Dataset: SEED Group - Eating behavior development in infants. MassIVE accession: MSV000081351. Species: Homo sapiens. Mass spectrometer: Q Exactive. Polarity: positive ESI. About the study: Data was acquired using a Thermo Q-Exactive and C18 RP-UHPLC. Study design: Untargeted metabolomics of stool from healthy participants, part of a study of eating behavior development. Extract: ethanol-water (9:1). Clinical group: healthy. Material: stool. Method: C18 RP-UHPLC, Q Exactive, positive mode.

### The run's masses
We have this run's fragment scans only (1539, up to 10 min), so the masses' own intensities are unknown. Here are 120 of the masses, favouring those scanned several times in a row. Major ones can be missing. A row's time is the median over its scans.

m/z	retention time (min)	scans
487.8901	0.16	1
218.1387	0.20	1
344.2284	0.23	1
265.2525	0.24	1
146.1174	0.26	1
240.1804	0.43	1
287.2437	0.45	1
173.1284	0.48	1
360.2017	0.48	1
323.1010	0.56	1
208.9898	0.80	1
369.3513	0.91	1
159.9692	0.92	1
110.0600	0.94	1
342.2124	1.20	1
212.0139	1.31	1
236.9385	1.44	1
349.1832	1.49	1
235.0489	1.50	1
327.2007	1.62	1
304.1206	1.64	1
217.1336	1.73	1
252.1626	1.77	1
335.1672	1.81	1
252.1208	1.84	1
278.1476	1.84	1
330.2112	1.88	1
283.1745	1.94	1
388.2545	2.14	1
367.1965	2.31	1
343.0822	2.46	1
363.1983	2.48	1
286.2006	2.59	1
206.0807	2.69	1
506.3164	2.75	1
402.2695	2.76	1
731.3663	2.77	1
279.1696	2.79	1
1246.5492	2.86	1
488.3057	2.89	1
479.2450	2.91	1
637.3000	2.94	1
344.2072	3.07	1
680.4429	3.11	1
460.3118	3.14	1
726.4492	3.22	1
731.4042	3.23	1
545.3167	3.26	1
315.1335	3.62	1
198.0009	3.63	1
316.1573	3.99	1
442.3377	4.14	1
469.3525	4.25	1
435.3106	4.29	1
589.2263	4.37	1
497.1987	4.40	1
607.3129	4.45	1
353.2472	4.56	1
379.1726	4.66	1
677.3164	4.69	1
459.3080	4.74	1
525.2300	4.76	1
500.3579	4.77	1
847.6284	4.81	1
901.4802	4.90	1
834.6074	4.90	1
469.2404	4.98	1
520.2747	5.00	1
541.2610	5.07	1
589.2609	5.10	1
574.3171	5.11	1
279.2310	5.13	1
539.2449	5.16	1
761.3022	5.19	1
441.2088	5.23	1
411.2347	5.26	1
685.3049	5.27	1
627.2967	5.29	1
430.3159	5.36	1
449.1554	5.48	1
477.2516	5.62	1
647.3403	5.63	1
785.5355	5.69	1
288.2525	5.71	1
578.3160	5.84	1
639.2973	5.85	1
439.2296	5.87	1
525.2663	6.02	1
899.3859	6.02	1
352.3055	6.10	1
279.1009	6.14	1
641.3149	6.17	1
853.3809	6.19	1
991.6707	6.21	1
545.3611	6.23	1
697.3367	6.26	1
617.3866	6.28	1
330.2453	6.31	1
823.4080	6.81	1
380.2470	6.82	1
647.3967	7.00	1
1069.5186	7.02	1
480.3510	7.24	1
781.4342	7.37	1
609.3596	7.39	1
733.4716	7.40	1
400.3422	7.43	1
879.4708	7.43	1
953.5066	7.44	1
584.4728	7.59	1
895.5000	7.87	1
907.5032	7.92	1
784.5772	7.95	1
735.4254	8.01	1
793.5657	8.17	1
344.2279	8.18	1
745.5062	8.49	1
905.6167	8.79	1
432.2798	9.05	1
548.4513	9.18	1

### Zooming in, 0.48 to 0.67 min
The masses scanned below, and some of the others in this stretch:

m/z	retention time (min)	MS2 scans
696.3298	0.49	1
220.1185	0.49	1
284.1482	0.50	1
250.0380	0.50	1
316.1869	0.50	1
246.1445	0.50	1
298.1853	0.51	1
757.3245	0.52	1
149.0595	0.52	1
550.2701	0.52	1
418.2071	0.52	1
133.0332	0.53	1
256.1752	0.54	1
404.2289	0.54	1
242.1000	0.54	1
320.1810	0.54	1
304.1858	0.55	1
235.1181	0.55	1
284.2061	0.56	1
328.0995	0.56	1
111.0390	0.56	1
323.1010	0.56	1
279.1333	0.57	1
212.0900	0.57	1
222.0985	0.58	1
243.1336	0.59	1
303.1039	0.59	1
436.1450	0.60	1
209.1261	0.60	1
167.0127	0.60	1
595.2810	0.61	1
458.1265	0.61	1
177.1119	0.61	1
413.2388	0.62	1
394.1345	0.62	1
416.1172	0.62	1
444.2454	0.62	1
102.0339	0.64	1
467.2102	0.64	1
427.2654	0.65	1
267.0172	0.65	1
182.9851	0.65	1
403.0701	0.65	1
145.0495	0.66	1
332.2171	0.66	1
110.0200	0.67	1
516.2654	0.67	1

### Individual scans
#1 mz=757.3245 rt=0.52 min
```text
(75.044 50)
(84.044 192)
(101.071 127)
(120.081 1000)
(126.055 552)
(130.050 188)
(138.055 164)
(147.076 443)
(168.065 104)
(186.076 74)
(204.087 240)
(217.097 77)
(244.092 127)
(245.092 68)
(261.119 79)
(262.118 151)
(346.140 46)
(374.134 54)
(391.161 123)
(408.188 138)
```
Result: Ion C32H49N6O15+, likely [M+H]+ of C32H48N6O15; structure open. Estimated probability 0.99.
Assigned peaks:
  m/z 75.044 C3H7O2+
  m/z 84.044 C4H6NO+
  m/z 101.071 C4H9N2O+
  m/z 120.081 C8H10N+
  m/z 126.055 C6H8NO2+
  m/z 130.050 C5H8NO3+
  m/z 138.055 C7H8NO2+
  m/z 147.076 C5H11N2O3+
  m/z 168.065 C8H10NO3+
  m/z 186.076 C8H12NO4+
  m/z 204.087 C8H14NO5+
  m/z 217.097 C12H13N2O2+
  m/z 244.092 C9H14N3O5+
  m/z 245.092 C13H13N2O3+
  m/z 261.119 C9H17N4O5+
  m/z 262.118 C13H16N3O3+
  m/z 346.140 C17H20N3O5+
  m/z 374.134 C18H20N3O6+

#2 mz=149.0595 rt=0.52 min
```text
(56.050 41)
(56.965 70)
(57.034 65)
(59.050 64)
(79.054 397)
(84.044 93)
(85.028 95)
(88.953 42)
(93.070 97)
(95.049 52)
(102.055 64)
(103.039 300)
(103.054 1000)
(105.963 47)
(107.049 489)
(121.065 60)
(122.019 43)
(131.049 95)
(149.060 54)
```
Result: Ion C9H9O2+, likely [M+H]+ of C9H8O2; structure open. Estimated probability 0.95.
Assigned peaks:
  m/z 57.034 C3H5O+
  m/z 79.054 C6H7+
  m/z 85.028 C4H5O2+
  m/z 93.070 C7H9+
  m/z 95.049 C6H7O+
  m/z 103.054 C8H7+
  m/z 107.049 C7H7O+
  m/z 121.065 C8H9O+
  m/z 131.049 C9H7O+
  m/z 149.060 C9H9O2+ precursor

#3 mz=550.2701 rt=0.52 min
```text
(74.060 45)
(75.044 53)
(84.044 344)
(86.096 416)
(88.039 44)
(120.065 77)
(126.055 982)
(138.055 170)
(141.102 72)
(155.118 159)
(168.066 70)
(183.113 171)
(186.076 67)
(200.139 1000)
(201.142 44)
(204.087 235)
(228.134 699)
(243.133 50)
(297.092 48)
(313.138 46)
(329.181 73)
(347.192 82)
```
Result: Ion C22H40N5O11+, likely [M+H]+ of C22H39N5O11; structure open. Estimated probability 0.99.
Structure candidates for C22H39N5O11 [M+H]+, most likely first:
  CCC(C)C(NC(=O)C(N)CC(=O)NC1OC(CO)C(O)C(O)C1NC(C)=O)C(=O)NC(C(=O)O)C(C)O (in silico): 0.08
  CCC(C)C(NC(=O)C(N)CC(N)=O)C(=O)NC(C(=O)O)C(C)OC1OC(CO)C(O)C(O)C1NC(C)=O (in silico): 0.03
  not listed: 0.89
Assigned peaks:
  m/z 74.060 C3H8NO+
  m/z 75.044 C3H7O2+
  m/z 84.044 C4H6NO+
  m/z 86.096 C5H12N+
  m/z 88.039 C3H6NO2+
  m/z 120.065 C4H10NO3+
  m/z 126.055 C6H8NO2+
  m/z 138.055 C7H8NO2+
  m/z 141.102 C7H13N2O+
  m/z 155.118 C8H15N2O+
  m/z 168.066 C8H10NO3+
  m/z 183.113 C9H15N2O2+
  m/z 186.076 C8H12NO4+
  m/z 200.139 C9H18N3O2+
  m/z 204.087 C8H14NO5+
  m/z 228.134 C10H18N3O3+
  m/z 243.133 C11H19N2O4+
  m/z 313.138 C14H21N2O6+
  m/z 347.192 C14H27N4O6+

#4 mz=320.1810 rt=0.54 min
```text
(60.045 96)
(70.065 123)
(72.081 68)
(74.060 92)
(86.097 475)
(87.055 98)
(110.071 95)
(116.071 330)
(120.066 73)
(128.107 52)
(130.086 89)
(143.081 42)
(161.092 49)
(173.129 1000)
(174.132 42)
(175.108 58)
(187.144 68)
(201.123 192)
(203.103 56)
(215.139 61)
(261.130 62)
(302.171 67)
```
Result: Ion C13H26N3O6+, likely [M+H]+ of C13H25N3O6; structure open. Estimated probability 0.97.
Assigned peaks:
  m/z 60.045 C2H6NO+
  m/z 70.065 C4H8N+
  m/z 72.081 C4H10N+
  m/z 74.060 C3H8NO+
  m/z 86.097 C5H12N+
  m/z 87.055 C3H7N2O+
  m/z 110.071 C5H8N3+
  m/z 116.071 C5H10NO2+
  m/z 120.066 C4H10NO3+
  m/z 128.107 C7H14NO+
  m/z 130.086 C6H12NO2+
  m/z 143.081 C6H11N2O2+
  m/z 161.092 C6H13N2O3+
  m/z 173.129 C8H17N2O2+
  m/z 175.108 C7H15N2O3+
  m/z 187.144 C9H19N2O2+
  m/z 201.123 C9H17N2O3+
  m/z 203.103 C8H15N2O4+
  m/z 215.139 C10H19N2O3+
  m/z 302.171 C13H24N3O5+

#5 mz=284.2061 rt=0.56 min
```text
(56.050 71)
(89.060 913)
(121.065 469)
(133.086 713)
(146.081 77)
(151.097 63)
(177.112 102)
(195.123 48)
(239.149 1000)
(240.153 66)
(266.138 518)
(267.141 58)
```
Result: Tentatively 3,6,9,12,15-Pentaoxaheptadecan-1-ol, CCOCCOCCOCCOCCOCCO (C12H26O6, [M+NH4]+). Estimated probability 0.52. Likely class: Organooxygen compounds.
Structure candidates for C12H26O6 [M+NH4]+, most likely first:
  3,6,9,12,15-Pentaoxaheptadecan-1-ol, CCOCCOCCOCCOCCOCCO: 0.52
  not listed: 0.48
Assigned peaks:
  m/z 89.060 C4H9O2+
  m/z 121.065 C8H9O+
  m/z 151.097 C6H15O4+
  m/z 195.123 C8H19O5+
  m/z 239.149 C10H23O6+

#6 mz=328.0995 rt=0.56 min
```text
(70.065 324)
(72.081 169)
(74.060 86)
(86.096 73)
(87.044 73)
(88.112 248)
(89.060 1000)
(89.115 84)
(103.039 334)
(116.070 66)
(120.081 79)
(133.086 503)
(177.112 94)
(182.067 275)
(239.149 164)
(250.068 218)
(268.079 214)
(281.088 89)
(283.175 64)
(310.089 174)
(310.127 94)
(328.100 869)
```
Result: Ion C12H19NNaO8+, likely [M+Na]+ of C12H19NO8; structure open. A better scan would help confirm this. Estimated probability 0.81.
Assigned peaks:
  m/z 70.065 C4H8N+
  m/z 72.081 C4H10N+
  m/z 74.060 C3H8NO+
  m/z 86.096 C5H12N+
  m/z 87.044 C4H7O2+
  m/z 88.112 C5H14N+
  m/z 89.060 C4H9O2+
  m/z 103.039 C4H7O3+
  m/z 116.070 C5H10NO2+
  m/z 120.081 C8H10N+
  m/z 177.112 C8H17O4+
  m/z 250.068 C10H13NNaO5+
  m/z 268.079 C10H15NNaO6+
  m/z 310.089 C12H17NNaO7+
  m/z 328.100 C12H19NNaO8+ precursor

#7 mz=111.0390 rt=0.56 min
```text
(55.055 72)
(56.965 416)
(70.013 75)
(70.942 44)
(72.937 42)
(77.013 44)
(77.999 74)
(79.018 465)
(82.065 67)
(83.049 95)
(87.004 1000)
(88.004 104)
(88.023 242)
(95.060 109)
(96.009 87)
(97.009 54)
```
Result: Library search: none. Formula: undetermined.

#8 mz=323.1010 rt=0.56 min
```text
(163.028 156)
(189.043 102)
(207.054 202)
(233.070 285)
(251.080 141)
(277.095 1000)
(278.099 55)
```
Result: Likely metal adduct ion. Estimated probability 0.51.

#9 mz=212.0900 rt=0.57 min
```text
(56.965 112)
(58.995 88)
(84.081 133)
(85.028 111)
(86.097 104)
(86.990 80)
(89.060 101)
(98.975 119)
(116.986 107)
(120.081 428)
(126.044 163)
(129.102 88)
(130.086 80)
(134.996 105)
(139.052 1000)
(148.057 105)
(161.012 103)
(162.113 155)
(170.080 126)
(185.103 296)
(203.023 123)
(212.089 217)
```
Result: Ion formula probably C8H15NNaO4+. A better scan would help confirm this. Some main peaks are unassigned, so the spectrum may be mixed.

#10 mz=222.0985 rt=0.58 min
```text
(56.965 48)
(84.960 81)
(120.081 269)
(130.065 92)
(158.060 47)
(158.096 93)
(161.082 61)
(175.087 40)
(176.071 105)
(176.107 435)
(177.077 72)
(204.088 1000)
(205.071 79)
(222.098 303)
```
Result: Ion C9H12N5O2+, likely [M+H]+ of C9H11N5O2; structure open. Estimated probability 0.77.
Assigned peaks:
  m/z 161.082 C8H9N4+
  m/z 177.077 C8H9N4O+
  m/z 204.088 C9H10N5O+
  m/z 205.071 C9H9N4O2+
  m/z 222.098 C9H12N5O2+ precursor

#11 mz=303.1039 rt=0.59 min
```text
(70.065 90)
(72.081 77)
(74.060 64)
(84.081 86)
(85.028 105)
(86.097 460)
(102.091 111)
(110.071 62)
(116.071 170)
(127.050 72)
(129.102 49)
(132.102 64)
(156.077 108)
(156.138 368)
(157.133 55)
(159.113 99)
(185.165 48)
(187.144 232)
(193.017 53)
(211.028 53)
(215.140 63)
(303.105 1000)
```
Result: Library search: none. Formula: undetermined. Small ions: 110.071 C5H8N3+, 102.091 C5H12NO+, 86.097 C5H12N+, 85.028 C4H5O2+, 84.081 C5H10N+, 74.060 C3H8NO+, 72.081 C4H10N+, 70.065 C4H8N+.

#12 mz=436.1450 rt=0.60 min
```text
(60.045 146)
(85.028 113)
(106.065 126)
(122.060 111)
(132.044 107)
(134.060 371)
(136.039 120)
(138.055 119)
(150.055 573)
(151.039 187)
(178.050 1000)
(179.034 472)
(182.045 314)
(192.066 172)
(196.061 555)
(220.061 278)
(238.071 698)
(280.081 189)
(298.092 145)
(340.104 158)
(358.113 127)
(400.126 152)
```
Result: Ion formula C17H26NO12+; adduct and structure open. Estimated probability 1.00.
Assigned peaks:
  m/z 60.045 C2H6NO+
  m/z 85.028 C4H5O2+
  m/z 106.065 C7H8N+
  m/z 122.060 C7H8NO+
  m/z 132.044 C8H6NO+
  m/z 134.060 C8H8NO+
  m/z 136.039 C7H6NO2+
  m/z 138.055 C7H8NO2+
  m/z 150.055 C8H8NO2+
  m/z 151.039 C8H7O3+
  m/z 178.050 C9H8NO3+
  m/z 179.034 C9H7O4+
  m/z 182.045 C8H8NO4+
  m/z 192.066 C10H10NO3+
  m/z 196.061 C9H10NO4+
  m/z 220.061 C11H10NO4+
  m/z 238.071 C11H12NO5+
  m/z 298.092 C13H16NO7+
  m/z 340.104 C15H18NO8+
  m/z 358.113 C15H20NO9+

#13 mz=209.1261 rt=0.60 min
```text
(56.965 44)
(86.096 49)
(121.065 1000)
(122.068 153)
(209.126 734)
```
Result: Tentatively N-(5-acetamidopentyl)acetamide, CC(=O)NCCCCCNC(C)=O (C9H18N2O2, [M+Na]+). This ion alone may not settle the call. Estimated probability 0.68.
Assigned peaks:
  m/z 86.096 C5H12N+
  m/z 121.065 C8H9O+
  m/z 209.126 C9H18N2NaO2+ precursor

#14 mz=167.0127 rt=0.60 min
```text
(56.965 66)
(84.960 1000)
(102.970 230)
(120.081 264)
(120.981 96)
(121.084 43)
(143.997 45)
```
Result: Reads as calcium adduct ion (CaC5H7N2O2+). Estimated probability 0.86.

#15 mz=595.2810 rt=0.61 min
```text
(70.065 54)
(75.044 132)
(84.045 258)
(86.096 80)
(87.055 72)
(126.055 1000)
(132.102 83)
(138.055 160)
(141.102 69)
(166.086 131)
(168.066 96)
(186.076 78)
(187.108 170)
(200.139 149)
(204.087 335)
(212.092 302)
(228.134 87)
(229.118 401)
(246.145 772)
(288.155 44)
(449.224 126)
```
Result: Ion C24H43N4O13+, likely [M+H]+ of C24H42N4O13; structure open. Estimated probability 0.87.
Assigned peaks:
  m/z 70.065 C4H8N+
  m/z 75.044 C3H7O2+
  m/z 84.045 C4H6NO+
  m/z 86.096 C5H12N+
  m/z 87.055 C3H7N2O+
  m/z 126.055 C6H8NO2+
  m/z 132.102 C6H14NO2+
  m/z 138.055 C7H8NO2+
  m/z 141.102 C7H13N2O+
  m/z 166.086 C9H12NO2+
  m/z 168.066 C8H10NO3+
  m/z 186.076 C8H12NO4+
  m/z 187.108 C8H15N2O3+
  m/z 200.139 C9H18N3O2+
  m/z 204.087 C8H14NO5+
  m/z 212.092 C10H14NO4+
  m/z 228.134 C10H18N3O3+
  m/z 229.118 C10H17N2O4+
  m/z 246.145 C10H20N3O4+
  m/z 288.155 C12H22N3O5+
  m/z 449.224 C18H33N4O9+

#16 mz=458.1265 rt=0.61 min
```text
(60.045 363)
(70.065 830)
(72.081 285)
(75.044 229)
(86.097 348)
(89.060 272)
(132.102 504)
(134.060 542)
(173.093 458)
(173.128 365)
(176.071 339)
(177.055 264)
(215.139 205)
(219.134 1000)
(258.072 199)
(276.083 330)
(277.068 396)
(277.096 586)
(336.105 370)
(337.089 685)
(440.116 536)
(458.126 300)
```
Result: Ion C17H25NNaO12+, likely [M+Na]+ of C17H25NO12; structure open. This ion alone may not settle the call. Estimated probability 0.92.
Assigned peaks:
  m/z 60.045 C2H6NO+
  m/z 70.065 C4H8N+
  m/z 72.081 C4H10N+
  m/z 75.044 C3H7O2+
  m/z 86.097 C5H12N+
  m/z 89.060 C4H9O2+
  m/z 132.102 C6H14NO2+
  m/z 134.060 C8H8NO+
  m/z 176.071 C10H10NO2+
  m/z 177.055 C10H9O3+
  m/z 258.072 C11H14O7+•
  m/z 276.083 C11H16O8+•
  m/z 277.068 C12H14NaO6+
  m/z 336.105 C14H19NNaO7+
  m/z 337.089 C14H18NaO8+
  m/z 440.116 C17H23NNaO11+
  m/z 458.126 C17H25NNaO12+ precursor

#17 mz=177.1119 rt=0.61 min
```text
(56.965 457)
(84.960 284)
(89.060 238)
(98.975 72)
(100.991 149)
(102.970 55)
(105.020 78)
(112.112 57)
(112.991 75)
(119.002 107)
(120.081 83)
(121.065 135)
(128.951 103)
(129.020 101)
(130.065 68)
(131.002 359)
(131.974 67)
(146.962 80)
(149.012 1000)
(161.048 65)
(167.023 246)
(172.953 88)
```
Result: Ion formula C8H17O4+; adduct and structure open. A better scan would help confirm this. Some main peaks are unassigned, so the spectrum may be mixed.

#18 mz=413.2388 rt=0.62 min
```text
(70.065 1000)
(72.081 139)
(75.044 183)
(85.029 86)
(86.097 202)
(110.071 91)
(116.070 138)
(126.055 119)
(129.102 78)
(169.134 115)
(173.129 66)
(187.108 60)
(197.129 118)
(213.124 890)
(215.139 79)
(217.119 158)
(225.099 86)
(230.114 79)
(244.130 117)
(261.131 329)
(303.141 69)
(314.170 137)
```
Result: Ion C19H33N4O6+, likely [M+H]+ of C19H32N4O6; structure open. Estimated probability 0.79. Likely class: Polypeptides.
Assigned peaks:
  m/z 70.065 C4H8N+
  m/z 72.081 C4H10N+
  m/z 75.044 C3H7O2+
  m/z 85.029 C4H5O2+
  m/z 86.097 C5H12N+
  m/z 110.071 C5H8N3+
  m/z 116.070 C5H10NO2+
  m/z 126.055 C6H8NO2+
  m/z 129.102 C6H13N2O+
  m/z 169.134 C9H17N2O+
  m/z 173.129 C8H17N2O2+
  m/z 187.108 C8H15N2O3+
  m/z 197.129 C10H17N2O2+
  m/z 213.124 C10H17N2O3+
  m/z 215.139 C10H19N2O3+
  m/z 217.119 C9H17N2O4+
  m/z 225.099 C9H13N4O3+
  m/z 230.114 C9H16N3O4+
  m/z 244.130 C10H18N3O4+
  m/z 314.170 C14H24N3O5+

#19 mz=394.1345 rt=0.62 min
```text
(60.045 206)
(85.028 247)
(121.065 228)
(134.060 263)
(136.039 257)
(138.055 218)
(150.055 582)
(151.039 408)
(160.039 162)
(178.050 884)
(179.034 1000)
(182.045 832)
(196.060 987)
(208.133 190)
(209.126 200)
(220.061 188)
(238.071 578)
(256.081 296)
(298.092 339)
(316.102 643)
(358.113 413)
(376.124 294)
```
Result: Ion formula C15H24NO11+; adduct and structure open. Estimated probability 0.99.
Assigned peaks:
  m/z 60.045 C2H6NO+
  m/z 85.028 C4H5O2+
  m/z 121.065 C8H9O+
  m/z 134.060 C8H8NO+
  m/z 136.039 C7H6NO2+
  m/z 138.055 C7H8NO2+
  m/z 150.055 C8H8NO2+
  m/z 151.039 C8H7O3+
  m/z 160.039 C9H6NO2+
  m/z 178.050 C9H8NO3+
  m/z 179.034 C9H7O4+
  m/z 182.045 C8H8NO4+
  m/z 196.060 C9H10NO4+
  m/z 208.133 C12H18NO2+
  m/z 256.081 C11H14NO6+
  m/z 298.092 C13H16NO7+
  m/z 316.102 C13H18NO8+
  m/z 358.113 C15H20NO9+
  m/z 376.124 C15H22NO10+

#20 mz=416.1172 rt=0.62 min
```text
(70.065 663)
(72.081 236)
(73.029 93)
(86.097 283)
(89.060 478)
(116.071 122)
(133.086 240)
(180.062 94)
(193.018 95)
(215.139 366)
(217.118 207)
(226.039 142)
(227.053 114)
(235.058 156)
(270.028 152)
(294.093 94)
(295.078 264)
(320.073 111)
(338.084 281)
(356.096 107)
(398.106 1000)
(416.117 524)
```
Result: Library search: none. Formula candidates: C18H21ClF2N3O4+ 0.89. The first would be C18H20ClF2N3O4 as [M+H]+. Under C18H21ClF2N3O4+: assigned ions: 398.106 C18H19ClF2N3O3+, 356.096 C16H17ClF2N3O2+, 295.078 C15H13F2O4+, 294.093 C15H14F2NO3+, 270.028 C10H9ClN3O4+, 217.118 C9H17N2O4+, 215.139 C10H19N2O3+, 180.062 C10H8F2N+, 116.071 C5H10NO2+, 86.097 C5H12N+, 73.029 C3H5O2+, 72.081 C4H10N+, 70.065 C4H8N+. Mass differences fit H2O to 398.106, C2H4O2 to 356.096.

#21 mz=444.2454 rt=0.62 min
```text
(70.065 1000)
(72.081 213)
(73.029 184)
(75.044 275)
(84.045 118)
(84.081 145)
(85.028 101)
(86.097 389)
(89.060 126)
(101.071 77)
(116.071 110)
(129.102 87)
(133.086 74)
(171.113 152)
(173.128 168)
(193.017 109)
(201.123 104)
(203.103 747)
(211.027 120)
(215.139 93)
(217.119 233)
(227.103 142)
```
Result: Ion C19H34N5O7+, likely [M+H]+ of C19H33N5O7; structure open. A better scan would help confirm this. Estimated probability 0.78.
Assigned peaks:
  m/z 70.065 C4H8N+
  m/z 72.081 C4H10N+
  m/z 73.029 C3H5O2+
  m/z 75.044 C3H7O2+
  m/z 84.045 C4H6NO+
  m/z 84.081 C5H10N+
  m/z 85.028 C4H5O2+
  m/z 86.097 C5H12N+
  m/z 89.060 C4H9O2+
  m/z 101.071 C4H9N2O+
  m/z 116.071 C5H10NO2+
  m/z 129.102 C6H13N2O+
  m/z 171.113 C8H15N2O2+
  m/z 173.128 C8H17N2O2+
  m/z 201.123 C9H17N2O3+
  m/z 203.103 C8H15N2O4+
  m/z 215.139 C10H19N2O3+
  m/z 217.119 C9H17N2O4+
  m/z 227.103 C10H15N2O4+

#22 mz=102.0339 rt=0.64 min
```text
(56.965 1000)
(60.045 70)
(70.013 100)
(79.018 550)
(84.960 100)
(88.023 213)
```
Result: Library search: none. Formula: undetermined.

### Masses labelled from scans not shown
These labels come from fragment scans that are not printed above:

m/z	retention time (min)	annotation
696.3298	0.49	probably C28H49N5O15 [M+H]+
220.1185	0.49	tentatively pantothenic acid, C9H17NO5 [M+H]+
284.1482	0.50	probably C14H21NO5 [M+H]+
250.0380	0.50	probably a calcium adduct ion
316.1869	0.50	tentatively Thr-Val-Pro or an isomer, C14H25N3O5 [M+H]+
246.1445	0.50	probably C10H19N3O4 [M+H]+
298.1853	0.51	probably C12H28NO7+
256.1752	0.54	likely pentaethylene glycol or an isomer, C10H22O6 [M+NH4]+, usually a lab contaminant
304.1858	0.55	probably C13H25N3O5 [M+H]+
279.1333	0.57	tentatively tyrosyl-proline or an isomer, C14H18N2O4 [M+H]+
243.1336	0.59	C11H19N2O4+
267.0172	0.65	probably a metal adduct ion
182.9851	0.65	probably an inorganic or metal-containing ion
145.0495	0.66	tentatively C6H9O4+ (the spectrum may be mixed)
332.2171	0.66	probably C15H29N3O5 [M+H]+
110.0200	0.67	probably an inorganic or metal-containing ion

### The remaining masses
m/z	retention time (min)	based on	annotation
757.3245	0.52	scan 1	probably C32H48N6O15 [M+H]+
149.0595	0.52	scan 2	probably C9H8O2 [M+H]+
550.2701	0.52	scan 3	probably C22H39N5O11 [M+H]+
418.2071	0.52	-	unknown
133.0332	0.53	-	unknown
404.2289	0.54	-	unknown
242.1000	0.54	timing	probably [M+Na]+ of the molecule that gives 220.1185 (tentatively pantothenic acid)
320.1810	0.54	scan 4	probably C13H25N3O6 [M+H]+
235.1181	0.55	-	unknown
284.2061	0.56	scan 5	tentatively 3,6,9,12,15-Pentaoxaheptadecan-1-ol, C12H26O6 [M+NH4]+, usually a lab contaminant
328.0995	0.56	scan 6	probably C12H19NO8 [M+Na]+
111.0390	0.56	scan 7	unknown
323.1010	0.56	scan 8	probably a metal adduct ion
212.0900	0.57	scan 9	tentatively C8H15NNaO4+ (the spectrum may be mixed)
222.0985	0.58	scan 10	probably C9H11N5O2 [M+H]+
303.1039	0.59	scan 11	unknown
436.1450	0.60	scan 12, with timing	probably [M+H]+ of the molecule that gives 458.1265 (C17H25NO12)
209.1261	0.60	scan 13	tentatively N-(5-acetamidopentyl)acetamide, C9H18N2O2 [M+Na]+
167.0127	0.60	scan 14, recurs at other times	probably a calcium adduct ion (perhaps background, or a peak's tail)
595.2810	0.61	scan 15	probably C24H42N4O13 [M+H]+
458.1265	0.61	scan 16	probably C17H25NO12 [M+Na]+
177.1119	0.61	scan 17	probably C8H17O4+ (the spectrum may be mixed)
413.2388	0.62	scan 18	probably C19H32N4O6 [M+H]+
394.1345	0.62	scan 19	C15H24NO11+
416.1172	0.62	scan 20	unknown
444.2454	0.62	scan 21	probably C19H33N5O7 [M+H]+
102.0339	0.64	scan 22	unknown
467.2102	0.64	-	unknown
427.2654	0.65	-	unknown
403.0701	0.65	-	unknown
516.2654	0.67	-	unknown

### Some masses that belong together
- At 0.49 min, 2 masses probably come from one molecule, tentatively pantothenic acid (C9H17NO5): 220.1185 [M+H]+ and 242.1000 [M+Na]+.
- At 0.61 min, 2 masses probably come from one molecule, C17H25NO12: 458.1265 [M+Na]+ and 436.1450 [M+H]+.